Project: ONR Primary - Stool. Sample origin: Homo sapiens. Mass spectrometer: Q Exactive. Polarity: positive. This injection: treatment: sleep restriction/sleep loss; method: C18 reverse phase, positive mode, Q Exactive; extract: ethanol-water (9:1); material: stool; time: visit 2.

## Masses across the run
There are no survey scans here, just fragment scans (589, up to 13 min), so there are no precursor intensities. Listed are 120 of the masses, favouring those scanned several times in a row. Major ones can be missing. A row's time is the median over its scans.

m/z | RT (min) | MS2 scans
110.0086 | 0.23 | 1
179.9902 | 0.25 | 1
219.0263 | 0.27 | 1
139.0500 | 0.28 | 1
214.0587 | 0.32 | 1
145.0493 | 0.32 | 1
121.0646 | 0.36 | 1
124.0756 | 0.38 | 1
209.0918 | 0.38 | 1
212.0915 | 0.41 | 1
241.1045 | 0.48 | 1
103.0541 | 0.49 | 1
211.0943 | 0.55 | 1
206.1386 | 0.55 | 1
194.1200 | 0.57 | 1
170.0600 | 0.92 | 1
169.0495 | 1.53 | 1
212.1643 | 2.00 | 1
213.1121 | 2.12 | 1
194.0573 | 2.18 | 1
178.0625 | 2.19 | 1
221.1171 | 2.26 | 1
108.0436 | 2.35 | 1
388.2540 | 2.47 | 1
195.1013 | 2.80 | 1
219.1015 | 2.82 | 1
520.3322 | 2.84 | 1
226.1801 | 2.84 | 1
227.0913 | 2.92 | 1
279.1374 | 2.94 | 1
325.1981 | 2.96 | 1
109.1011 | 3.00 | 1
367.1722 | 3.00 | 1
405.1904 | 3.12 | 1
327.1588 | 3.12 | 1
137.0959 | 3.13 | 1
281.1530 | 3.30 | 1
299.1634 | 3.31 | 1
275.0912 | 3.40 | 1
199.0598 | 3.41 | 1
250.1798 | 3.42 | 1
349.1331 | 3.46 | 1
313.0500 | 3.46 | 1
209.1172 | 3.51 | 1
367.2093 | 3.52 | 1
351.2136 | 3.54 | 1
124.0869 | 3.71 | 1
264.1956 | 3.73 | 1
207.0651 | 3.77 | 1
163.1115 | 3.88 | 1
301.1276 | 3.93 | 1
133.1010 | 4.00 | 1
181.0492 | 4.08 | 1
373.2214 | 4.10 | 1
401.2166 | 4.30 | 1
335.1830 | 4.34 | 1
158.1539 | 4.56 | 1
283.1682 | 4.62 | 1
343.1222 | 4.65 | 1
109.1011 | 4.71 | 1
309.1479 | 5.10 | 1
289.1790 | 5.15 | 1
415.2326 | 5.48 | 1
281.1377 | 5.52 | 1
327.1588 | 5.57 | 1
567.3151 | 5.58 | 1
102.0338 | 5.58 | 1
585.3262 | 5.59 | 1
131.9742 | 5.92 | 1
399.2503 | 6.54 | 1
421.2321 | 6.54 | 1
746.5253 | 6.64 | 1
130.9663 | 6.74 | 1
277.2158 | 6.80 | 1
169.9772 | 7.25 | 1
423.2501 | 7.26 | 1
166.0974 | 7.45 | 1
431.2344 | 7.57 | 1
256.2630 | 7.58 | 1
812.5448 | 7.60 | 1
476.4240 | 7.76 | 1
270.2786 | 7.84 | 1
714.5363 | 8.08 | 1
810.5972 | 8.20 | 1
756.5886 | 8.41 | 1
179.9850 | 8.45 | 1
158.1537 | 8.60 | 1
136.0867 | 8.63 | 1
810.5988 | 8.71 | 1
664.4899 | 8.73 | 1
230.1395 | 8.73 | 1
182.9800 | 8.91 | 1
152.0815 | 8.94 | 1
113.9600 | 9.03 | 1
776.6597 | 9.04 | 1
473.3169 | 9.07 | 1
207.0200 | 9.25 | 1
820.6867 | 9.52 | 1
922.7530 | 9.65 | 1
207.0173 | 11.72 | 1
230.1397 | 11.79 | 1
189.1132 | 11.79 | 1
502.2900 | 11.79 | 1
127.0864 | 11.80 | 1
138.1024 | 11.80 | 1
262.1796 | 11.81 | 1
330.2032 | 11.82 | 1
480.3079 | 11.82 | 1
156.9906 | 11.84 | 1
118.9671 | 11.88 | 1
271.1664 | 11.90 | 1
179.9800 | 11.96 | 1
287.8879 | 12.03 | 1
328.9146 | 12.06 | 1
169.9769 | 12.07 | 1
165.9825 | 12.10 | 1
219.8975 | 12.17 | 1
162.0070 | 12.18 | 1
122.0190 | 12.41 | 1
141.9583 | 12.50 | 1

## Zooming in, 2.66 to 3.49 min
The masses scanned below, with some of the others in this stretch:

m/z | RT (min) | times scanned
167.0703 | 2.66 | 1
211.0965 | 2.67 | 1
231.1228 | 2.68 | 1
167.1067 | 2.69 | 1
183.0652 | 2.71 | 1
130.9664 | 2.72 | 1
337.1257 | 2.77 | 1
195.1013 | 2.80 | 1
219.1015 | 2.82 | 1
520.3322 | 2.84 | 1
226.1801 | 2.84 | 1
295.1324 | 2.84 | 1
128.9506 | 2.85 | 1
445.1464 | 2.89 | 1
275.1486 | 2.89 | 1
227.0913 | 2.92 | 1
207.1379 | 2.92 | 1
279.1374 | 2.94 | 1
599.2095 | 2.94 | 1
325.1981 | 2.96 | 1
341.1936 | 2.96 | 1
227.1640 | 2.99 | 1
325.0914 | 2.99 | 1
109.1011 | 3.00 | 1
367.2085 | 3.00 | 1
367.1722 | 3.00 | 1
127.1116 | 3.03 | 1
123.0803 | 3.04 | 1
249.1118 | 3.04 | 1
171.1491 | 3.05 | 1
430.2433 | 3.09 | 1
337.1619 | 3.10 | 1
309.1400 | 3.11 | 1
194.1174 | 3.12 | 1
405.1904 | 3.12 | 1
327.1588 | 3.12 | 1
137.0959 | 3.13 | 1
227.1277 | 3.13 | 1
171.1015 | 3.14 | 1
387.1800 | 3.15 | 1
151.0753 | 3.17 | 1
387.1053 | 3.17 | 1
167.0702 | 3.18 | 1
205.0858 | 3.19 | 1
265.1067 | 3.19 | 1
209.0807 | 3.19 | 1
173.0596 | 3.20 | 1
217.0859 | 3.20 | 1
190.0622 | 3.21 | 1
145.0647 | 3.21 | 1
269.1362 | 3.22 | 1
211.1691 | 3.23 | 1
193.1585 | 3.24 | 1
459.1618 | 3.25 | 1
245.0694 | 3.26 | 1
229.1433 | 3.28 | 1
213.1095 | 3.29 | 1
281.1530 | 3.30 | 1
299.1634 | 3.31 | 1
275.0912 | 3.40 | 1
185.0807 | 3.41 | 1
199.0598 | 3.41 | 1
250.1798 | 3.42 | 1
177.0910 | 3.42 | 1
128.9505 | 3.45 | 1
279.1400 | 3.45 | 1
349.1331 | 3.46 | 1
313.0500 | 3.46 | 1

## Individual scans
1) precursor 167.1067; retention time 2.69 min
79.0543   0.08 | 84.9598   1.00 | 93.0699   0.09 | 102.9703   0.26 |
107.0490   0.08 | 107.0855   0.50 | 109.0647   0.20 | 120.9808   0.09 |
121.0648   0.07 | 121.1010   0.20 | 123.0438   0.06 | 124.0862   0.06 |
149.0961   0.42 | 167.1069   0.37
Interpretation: Composition C10H15O2+; not identified further.
Peak formulas, by exact mass:
79.0543 C6H7+
93.0699 C7H9+
107.0490 C7H7O+
107.0855 C8H11+
109.0647 C7H9O+
121.0648 C8H9O+
121.1010 C9H13+
123.0438 C7H7O2+
149.0961 C10H13O+
167.1069 C10H15O2+ (precursor)

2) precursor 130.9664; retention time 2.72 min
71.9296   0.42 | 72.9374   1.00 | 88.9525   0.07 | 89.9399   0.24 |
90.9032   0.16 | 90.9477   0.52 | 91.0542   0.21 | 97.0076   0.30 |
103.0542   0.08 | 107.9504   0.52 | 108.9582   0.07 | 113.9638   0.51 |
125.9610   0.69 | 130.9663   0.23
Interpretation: Reads as inorganic or metal-containing ion.

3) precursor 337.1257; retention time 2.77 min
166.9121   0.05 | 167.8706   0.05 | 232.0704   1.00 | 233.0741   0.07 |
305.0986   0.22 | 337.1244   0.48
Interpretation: Ion C15H22NaO7+, likely [M+Na]+ of C15H22O7; structure open.
Structure candidates for C15H22O7 [M+Na]+, most likely first:
COc1cc(C=CCO)cc(OC)c1OC(CO)C(O)CO (in silico) (0.18)
other (0.82)
Peak formulas, by exact mass:
232.0704 C11H13NaO4+•
305.0986 C14H18NaO6+
337.1244 C15H22NaO7+ (precursor)

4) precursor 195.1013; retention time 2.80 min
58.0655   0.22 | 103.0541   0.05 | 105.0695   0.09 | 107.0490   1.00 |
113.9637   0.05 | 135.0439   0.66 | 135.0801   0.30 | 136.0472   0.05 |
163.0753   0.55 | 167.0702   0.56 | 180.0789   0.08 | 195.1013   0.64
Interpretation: Ion C11H15O3+, likely [M+H]+ of C11H14O3; structure open.
Structure candidates for C11H14O3 [M+H]+, most likely first:
2,6-Dimethoxy-4-(1-propenyl)phenol, CC=Cc1cc(OC)c(O)c(OC)c1 (0.46)
COc1cc2c(c(OC)c1O)CCC2 (0.07)
2,4-dimethoxy-6-[(E)-prop-1-enyl]phenol, CC=Cc1cc(OC)cc(OC)c1O (0.03)
other (0.44)
Peak formulas, by exact mass:
103.0541 C8H7+
105.0695 C8H9+
107.0490 C7H7O+
135.0439 C8H7O2+
135.0801 C9H11O+
163.0753 C10H11O2+
167.0702 C9H11O3+
195.1013 C11H15O3+ (precursor)

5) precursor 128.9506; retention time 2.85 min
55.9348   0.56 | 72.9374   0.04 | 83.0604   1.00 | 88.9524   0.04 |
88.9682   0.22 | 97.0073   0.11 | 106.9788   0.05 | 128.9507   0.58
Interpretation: Likely iron adduct ion: FeC2H3NO2+.

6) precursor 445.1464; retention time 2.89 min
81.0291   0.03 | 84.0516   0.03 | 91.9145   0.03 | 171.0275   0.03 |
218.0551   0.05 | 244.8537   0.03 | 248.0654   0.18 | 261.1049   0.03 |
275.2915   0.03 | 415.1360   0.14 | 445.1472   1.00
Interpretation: Ion formula probably C21H26NaO9+. A better scan would help confirm this.
Peak formulas, by exact mass:
218.0551 C10H11NaO4+•
248.0654 C11H13NaO5+•
415.1360 C20H24NaO8+
445.1472 C21H26NaO9+ (precursor)

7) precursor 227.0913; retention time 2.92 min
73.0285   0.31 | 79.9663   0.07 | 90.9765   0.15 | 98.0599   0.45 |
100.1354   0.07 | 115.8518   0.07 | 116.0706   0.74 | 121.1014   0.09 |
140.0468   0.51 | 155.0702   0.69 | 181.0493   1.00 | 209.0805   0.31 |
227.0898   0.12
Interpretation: [M+H]+ of C11H14O5; best candidate, uncertain: COc1cc(C(=O)CCO)cc(OC)c1O. Likely class: Organooxygen compounds.
Structure candidates for C11H14O5 [M+H]+, most likely first:
COc1cc(C(=O)CCO)cc(OC)c1O (0.56)
other (0.44)
Peak formulas, by exact mass:
73.0285 C3H5O2+
121.1014 C9H13+
140.0468 C7H8O3+•
155.0702 C8H11O3+
181.0493 C9H9O4+
209.0805 C11H13O4+
227.0898 C11H15O5+ (precursor)

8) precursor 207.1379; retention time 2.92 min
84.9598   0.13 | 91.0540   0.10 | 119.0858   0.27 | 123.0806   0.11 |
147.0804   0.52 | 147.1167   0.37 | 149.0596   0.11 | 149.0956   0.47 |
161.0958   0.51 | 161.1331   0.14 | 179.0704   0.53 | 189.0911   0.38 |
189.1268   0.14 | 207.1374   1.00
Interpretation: Ion C13H19O2+, likely [M+H]+ of C13H18O2; structure open.
Peak formulas, by exact mass:
91.0540 C7H7+
119.0858 C9H11+
123.0806 C8H11O+
147.0804 C10H11O+
147.1167 C11H15+
149.0596 C9H9O2+
149.0956 C10H13O+
161.0958 C11H13O+
161.1331 C12H17+
189.1268 C13H17O+
207.1374 C13H19O2+ (precursor)

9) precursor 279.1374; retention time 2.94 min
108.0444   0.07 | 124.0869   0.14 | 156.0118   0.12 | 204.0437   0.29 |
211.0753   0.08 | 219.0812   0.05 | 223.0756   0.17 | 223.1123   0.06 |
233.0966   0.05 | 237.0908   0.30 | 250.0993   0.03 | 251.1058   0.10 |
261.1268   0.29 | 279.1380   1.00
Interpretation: Ion C19H19O2+, likely [M+H]+ of C19H18O2; structure open.
Structure candidates for C19H18O2 [M+H]+, most likely first:
Oc1ccc2cc1-c1cc(ccc1O)CCC=CC=CC2 (0.26)
other (0.74)
Peak formulas, by exact mass:
211.0753 C14H11O2+
219.0812 C16H11O+
223.0756 C15H11O2+
223.1123 C16H15O+
233.0966 C17H13O+
237.0908 C16H13O2+
250.0993 C17H14O2+•
251.1058 C17H15O2+
261.1268 C19H17O+
279.1380 C19H19O2+ (precursor)

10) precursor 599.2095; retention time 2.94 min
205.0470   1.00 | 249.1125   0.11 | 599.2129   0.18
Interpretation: Ion C29H36NaO12+, likely [M+Na]+ of C29H36O12; structure open. A better scan would help confirm this.
Peak formulas, by exact mass:
205.0470 C9H10NaO4+
249.1125 C14H17O4+
599.2129 C29H36NaO12+ (precursor)

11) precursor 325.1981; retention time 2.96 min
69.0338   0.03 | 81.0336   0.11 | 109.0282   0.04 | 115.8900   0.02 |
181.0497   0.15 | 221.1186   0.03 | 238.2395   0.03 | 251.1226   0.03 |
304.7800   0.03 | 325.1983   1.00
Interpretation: Small ions: 109.0282 C6H5O2+, 81.0336 C5H5O+, 69.0338 C4H5O+.

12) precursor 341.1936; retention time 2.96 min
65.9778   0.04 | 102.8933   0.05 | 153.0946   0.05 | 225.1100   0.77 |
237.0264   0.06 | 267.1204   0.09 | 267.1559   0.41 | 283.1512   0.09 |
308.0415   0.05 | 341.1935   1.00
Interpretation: Ion C16H30NaO6+, likely [M+Na]+ of C16H30O6; structure open.
Peak formulas, by exact mass:
225.1100 C10H18NaO4+
267.1204 C12H20NaO5+
267.1559 C13H24NaO4+
283.1512 C13H24NaO5+
341.1935 C16H30NaO6+ (precursor)

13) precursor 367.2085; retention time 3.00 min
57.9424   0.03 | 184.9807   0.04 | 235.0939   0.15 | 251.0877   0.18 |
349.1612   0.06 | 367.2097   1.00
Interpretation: Ion formula probably C18H32NaO6+.

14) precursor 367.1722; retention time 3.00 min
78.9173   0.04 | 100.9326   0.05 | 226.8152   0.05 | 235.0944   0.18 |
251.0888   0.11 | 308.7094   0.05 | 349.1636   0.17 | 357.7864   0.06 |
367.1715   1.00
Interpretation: Ion formula probably C17H28NaO7+.

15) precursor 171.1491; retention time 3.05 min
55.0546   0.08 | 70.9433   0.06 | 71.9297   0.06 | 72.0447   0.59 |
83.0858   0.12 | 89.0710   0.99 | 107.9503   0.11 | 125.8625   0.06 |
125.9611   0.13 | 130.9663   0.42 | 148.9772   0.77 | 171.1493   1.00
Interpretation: [M+H]+ of C9H18N2O; best candidate, uncertain: 3-Cyclohexyl-1,1-dimethylurea, CN(C)C(=O)NC1CCCCC1.
Structure candidates for C9H18N2O [M+H]+, most likely first:
3-Cyclohexyl-1,1-dimethylurea, CN(C)C(=O)NC1CCCCC1 (0.59)
other (0.41)
Peak formulas, by exact mass:
55.0546 C4H7+
72.0447 C3H6NO+
83.0858 C6H11+
89.0710 C3H9N2O+
171.1493 C9H19N2O+ (precursor)

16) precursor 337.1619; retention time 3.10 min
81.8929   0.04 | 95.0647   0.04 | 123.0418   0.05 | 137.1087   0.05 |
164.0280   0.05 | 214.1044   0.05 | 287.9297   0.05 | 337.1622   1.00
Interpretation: Ion formula probably C16H26NaO6+. A better scan would help confirm this.

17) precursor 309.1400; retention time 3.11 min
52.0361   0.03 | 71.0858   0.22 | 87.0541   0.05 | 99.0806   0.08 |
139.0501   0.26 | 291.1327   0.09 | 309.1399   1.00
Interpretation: Small ions: 99.0806 C6H11O+, 71.0858 C5H11+.

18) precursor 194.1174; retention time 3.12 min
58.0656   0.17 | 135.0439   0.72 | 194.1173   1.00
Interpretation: Ion C11H16NO2+, likely [M]+ of C11H16NO2; structure open.
Structure candidates for C11H16NO2 [M]+, most likely first:
(4-carboxyphenyl)methyl-trimethylazanium, C[N+](C)(C)Cc1ccc(C(=O)O)cc1 (0.53)
(3-carboxyphenyl)methyl-trimethylazanium, C[N+](C)(C)Cc1cccc(C(=O)O)c1 (0.06)
other (0.41)
Peak formulas, by exact mass:
58.0656 C3H8N+
135.0439 C8H7O2+
194.1173 C11H16NO2+ (precursor)

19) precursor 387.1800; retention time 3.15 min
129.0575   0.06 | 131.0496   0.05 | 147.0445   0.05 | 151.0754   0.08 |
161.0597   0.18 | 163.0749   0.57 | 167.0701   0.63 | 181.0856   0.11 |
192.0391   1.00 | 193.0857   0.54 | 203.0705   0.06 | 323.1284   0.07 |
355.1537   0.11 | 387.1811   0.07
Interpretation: Ion formula probably C22H27O6+.
Peak formulas, by exact mass:
131.0496 C9H7O+
147.0445 C9H7O2+
151.0754 C9H11O2+
161.0597 C10H9O2+
163.0749 C10H11O2+
167.0701 C9H11O3+
181.0856 C10H13O3+
193.0857 C11H13O3+
203.0705 C12H11O3+
323.1284 C20H19O4+
355.1537 C21H23O5+
387.1811 C22H27O6+ (precursor)

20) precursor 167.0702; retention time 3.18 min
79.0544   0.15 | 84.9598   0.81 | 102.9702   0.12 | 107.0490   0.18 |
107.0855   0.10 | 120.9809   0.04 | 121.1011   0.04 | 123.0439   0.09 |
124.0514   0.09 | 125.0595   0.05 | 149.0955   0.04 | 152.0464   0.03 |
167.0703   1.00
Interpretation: Composition C9H11O3+; not identified further. A better scan would help confirm this.

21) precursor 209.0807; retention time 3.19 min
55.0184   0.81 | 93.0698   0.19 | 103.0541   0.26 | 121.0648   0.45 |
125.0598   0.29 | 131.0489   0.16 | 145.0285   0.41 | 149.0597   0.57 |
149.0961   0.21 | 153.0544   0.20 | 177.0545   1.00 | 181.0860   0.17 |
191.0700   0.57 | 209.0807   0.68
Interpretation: [M+H]+ of C11H12O4, probably Sinapaldehyde, COc1cc(C=CC=O)cc(OC)c1O.
Structure candidates for C11H12O4 [M+H]+, most likely first:
Sinapaldehyde, COc1cc(C=CC=O)cc(OC)c1O (0.83)
other (0.17)
Peak formulas, by exact mass:
55.0184 C3H3O+
93.0698 C7H9+
103.0541 C8H7+
121.0648 C8H9O+
125.0598 C7H9O2+
131.0489 C9H7O+
145.0285 C9H5O2+
149.0597 C9H9O2+
153.0544 C8H9O3+ (piece *c1cc(OC)c(O)c(OC)c1)
177.0545 C10H9O3+ feruloyl acylium
181.0860 C10H13O3+
191.0700 C11H11O3+
209.0807 C11H13O4+ (precursor)

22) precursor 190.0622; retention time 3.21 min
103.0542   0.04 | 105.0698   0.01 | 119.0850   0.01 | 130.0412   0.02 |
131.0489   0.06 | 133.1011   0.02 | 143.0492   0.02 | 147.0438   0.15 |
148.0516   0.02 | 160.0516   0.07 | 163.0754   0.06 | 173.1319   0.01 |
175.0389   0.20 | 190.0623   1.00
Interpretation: Likely calcium adduct ion: CaC5H14N2O3+.

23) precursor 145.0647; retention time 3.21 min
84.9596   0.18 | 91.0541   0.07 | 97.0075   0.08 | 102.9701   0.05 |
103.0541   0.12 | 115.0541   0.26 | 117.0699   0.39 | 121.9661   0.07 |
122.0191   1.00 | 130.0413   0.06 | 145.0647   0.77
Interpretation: Composition C10H9O+; not identified further.

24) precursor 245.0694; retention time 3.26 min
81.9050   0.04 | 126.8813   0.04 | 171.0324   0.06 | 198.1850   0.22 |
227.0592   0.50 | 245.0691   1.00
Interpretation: Reads as metal adduct ion. A better scan would help confirm this.

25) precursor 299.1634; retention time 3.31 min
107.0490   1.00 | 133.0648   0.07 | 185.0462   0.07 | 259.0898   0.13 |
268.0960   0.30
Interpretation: Ion formula probably C19H23O3+.
Peak formulas, by exact mass:
107.0490 C7H7O+
133.0648 C9H9O+

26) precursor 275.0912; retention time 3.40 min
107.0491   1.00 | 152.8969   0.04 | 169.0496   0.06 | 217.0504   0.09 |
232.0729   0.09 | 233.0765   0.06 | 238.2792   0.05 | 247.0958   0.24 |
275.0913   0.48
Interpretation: [M+H]+ of C15H14O5, probably phloretin, O=C(CCc1ccc(O)cc1)c1c(O)cc(O)cc1O.
Structure candidates for C15H14O5 [M+H]+, most likely first:
phloretin, O=C(CCc1ccc(O)cc1)c1c(O)cc(O)cc1O (0.74)
other (0.26)
Peak formulas, by exact mass:
107.0491 C7H7O+ hydroxybenzyl
169.0496 C8H9O4+ (piece *CC(=O)c1c(O)cc(O)cc1O)
217.0504 C12H9O4+
247.0958 C14H15O4+
275.0913 C15H15O5+ (precursor)

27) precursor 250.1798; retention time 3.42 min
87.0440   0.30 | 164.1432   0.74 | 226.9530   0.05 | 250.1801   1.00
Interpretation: Ion C15H24NO2+, likely [M+H]+ of C15H23NO2; structure open.
Peak formulas, by exact mass:
87.0440 C4H7O2+
164.1432 C11H18N+
250.1801 C15H24NO2+ (precursor)

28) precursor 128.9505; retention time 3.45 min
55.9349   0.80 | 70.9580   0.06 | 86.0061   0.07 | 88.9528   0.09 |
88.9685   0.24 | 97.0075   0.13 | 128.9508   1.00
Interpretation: Reads as inorganic or metal-containing ion.

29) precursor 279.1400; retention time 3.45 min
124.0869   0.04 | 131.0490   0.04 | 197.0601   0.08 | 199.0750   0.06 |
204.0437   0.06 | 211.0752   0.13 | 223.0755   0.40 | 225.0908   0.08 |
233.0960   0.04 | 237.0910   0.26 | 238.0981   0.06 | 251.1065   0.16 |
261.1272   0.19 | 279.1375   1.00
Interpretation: Ion formula probably C19H19O2+.
Peak formulas, by exact mass:
131.0490 C9H7O+
197.0601 C13H9O2+
199.0750 C13H11O2+
211.0752 C14H11O2+
223.0755 C15H11O2+
225.0908 C15H13O2+
233.0960 C17H13O+
237.0910 C16H13O2+
238.0981 C16H14O2+•
251.1065 C17H15O2+
261.1272 C19H17O+
279.1375 C19H19O2+ (precursor)

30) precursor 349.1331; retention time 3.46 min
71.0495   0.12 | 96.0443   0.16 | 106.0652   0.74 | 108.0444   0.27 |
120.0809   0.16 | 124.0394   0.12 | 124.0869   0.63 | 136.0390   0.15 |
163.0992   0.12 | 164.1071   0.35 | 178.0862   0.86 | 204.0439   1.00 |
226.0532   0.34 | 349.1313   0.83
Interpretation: [M+H]+ of C16H20N4O3S; a weak lead is Cc1cc(C)nc(NS(=O)(=O)c2ccc(NC(=O)C(C)C)cc2)n1 or something close to it.
Peak formulas, by exact mass:
71.0495 C4H7O+
96.0443 C5H6NO+
106.0652 C7H8N+
108.0444 C6H6NO+
120.0809 C8H10N+
124.0394 C6H6NO2+
124.0869 C6H10N3+
136.0390 C7H6NO2+
163.0992 C10H13NO+•
164.1071 C10H14NO+
178.0862 C10H12NO2+
226.0532 C10H12NO3S+
349.1313 C16H21N4O3S+ (precursor)

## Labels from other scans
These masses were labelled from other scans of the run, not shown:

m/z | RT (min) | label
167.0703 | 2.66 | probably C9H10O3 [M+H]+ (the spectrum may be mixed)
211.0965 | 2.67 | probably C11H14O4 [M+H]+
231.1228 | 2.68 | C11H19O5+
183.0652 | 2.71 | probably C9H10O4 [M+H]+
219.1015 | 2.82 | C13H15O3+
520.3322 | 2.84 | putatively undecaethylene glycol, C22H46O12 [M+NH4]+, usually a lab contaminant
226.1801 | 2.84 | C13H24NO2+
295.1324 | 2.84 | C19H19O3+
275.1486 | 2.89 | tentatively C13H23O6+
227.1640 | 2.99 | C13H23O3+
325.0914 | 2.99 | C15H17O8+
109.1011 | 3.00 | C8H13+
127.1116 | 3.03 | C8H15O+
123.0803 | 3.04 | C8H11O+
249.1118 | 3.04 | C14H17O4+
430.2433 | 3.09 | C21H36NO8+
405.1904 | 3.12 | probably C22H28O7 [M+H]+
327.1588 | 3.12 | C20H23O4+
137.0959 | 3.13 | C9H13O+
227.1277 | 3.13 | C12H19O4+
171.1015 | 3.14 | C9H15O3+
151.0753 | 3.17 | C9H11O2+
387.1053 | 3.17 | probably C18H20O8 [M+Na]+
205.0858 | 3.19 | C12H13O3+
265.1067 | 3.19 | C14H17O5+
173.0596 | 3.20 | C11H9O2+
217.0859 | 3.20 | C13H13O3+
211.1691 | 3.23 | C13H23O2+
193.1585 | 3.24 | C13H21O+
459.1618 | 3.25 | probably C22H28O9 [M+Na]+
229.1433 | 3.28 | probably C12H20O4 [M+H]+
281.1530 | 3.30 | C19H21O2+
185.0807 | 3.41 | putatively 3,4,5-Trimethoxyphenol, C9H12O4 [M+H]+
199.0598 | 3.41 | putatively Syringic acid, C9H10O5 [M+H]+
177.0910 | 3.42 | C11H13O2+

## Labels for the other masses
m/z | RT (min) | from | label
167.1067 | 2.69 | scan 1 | C10H15O2+
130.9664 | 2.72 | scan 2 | probably an inorganic or metal-containing ion
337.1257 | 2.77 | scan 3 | probably C15H22O7 [M+Na]+
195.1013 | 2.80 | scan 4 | probably C11H14O3 [M+H]+
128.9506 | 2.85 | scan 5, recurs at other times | probably an iron adduct ion (perhaps background, or a peak's tail)
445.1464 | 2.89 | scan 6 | tentatively C21H26NaO9+
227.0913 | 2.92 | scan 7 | tentatively COc1cc(C(=O)CCO)cc(OC)c1O, C11H14O5 [M+H]+
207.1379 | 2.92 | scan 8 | probably C13H18O2 [M+H]+
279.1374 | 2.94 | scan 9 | probably C19H18O2 [M+H]+
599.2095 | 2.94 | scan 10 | probably C29H36O12 [M+Na]+
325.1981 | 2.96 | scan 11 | unlabelled
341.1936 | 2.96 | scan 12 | probably C16H30O6 [M+Na]+
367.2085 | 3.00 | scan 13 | tentatively C18H32NaO6+
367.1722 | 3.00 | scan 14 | tentatively C17H28NaO7+
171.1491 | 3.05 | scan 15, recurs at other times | tentatively 3-Cyclohexyl-1,1-dimethylurea, C9H18N2O [M+H]+ (perhaps background, or a peak's tail)
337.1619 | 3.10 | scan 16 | tentatively C16H26NaO6+
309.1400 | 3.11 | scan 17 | unlabelled
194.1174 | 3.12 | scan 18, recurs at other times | probably C11H16NO2 [M]+ (perhaps background, or a peak's tail)
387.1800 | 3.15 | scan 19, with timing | probably [M+H-H2O]+ of the molecule that gives 405.1904 (C22H28O7)
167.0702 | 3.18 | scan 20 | probably C9H11O3+
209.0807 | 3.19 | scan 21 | likely Sinapaldehyde, C11H12O4 [M+H]+
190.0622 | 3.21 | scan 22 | probably a calcium adduct ion
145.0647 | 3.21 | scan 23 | probably C10H9O+
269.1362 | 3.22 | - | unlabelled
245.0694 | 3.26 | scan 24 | probably a metal adduct ion
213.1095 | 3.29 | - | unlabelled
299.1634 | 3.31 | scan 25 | tentatively C19H23O3+
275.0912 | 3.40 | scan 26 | likely phloretin, C15H14O5 [M+H]+
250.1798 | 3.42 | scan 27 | probably C15H23NO2 [M+H]+
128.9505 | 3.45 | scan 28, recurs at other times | probably an inorganic or metal-containing ion (perhaps background, or a peak's tail)
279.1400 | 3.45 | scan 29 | tentatively C19H19O2+
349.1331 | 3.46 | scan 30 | tentatively Cc1cc(C)nc(NS(=O)(=O)c2ccc(NC(=O)C(C)C)cc2)n1 or an isomer, C16H20N4O3S [M+H]+
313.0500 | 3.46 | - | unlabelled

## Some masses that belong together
- At 3.12 min, 2 masses probably come from one molecule, C22H28O7: 405.1904 [M+H]+ and 387.1800 [M+H-H2O]+.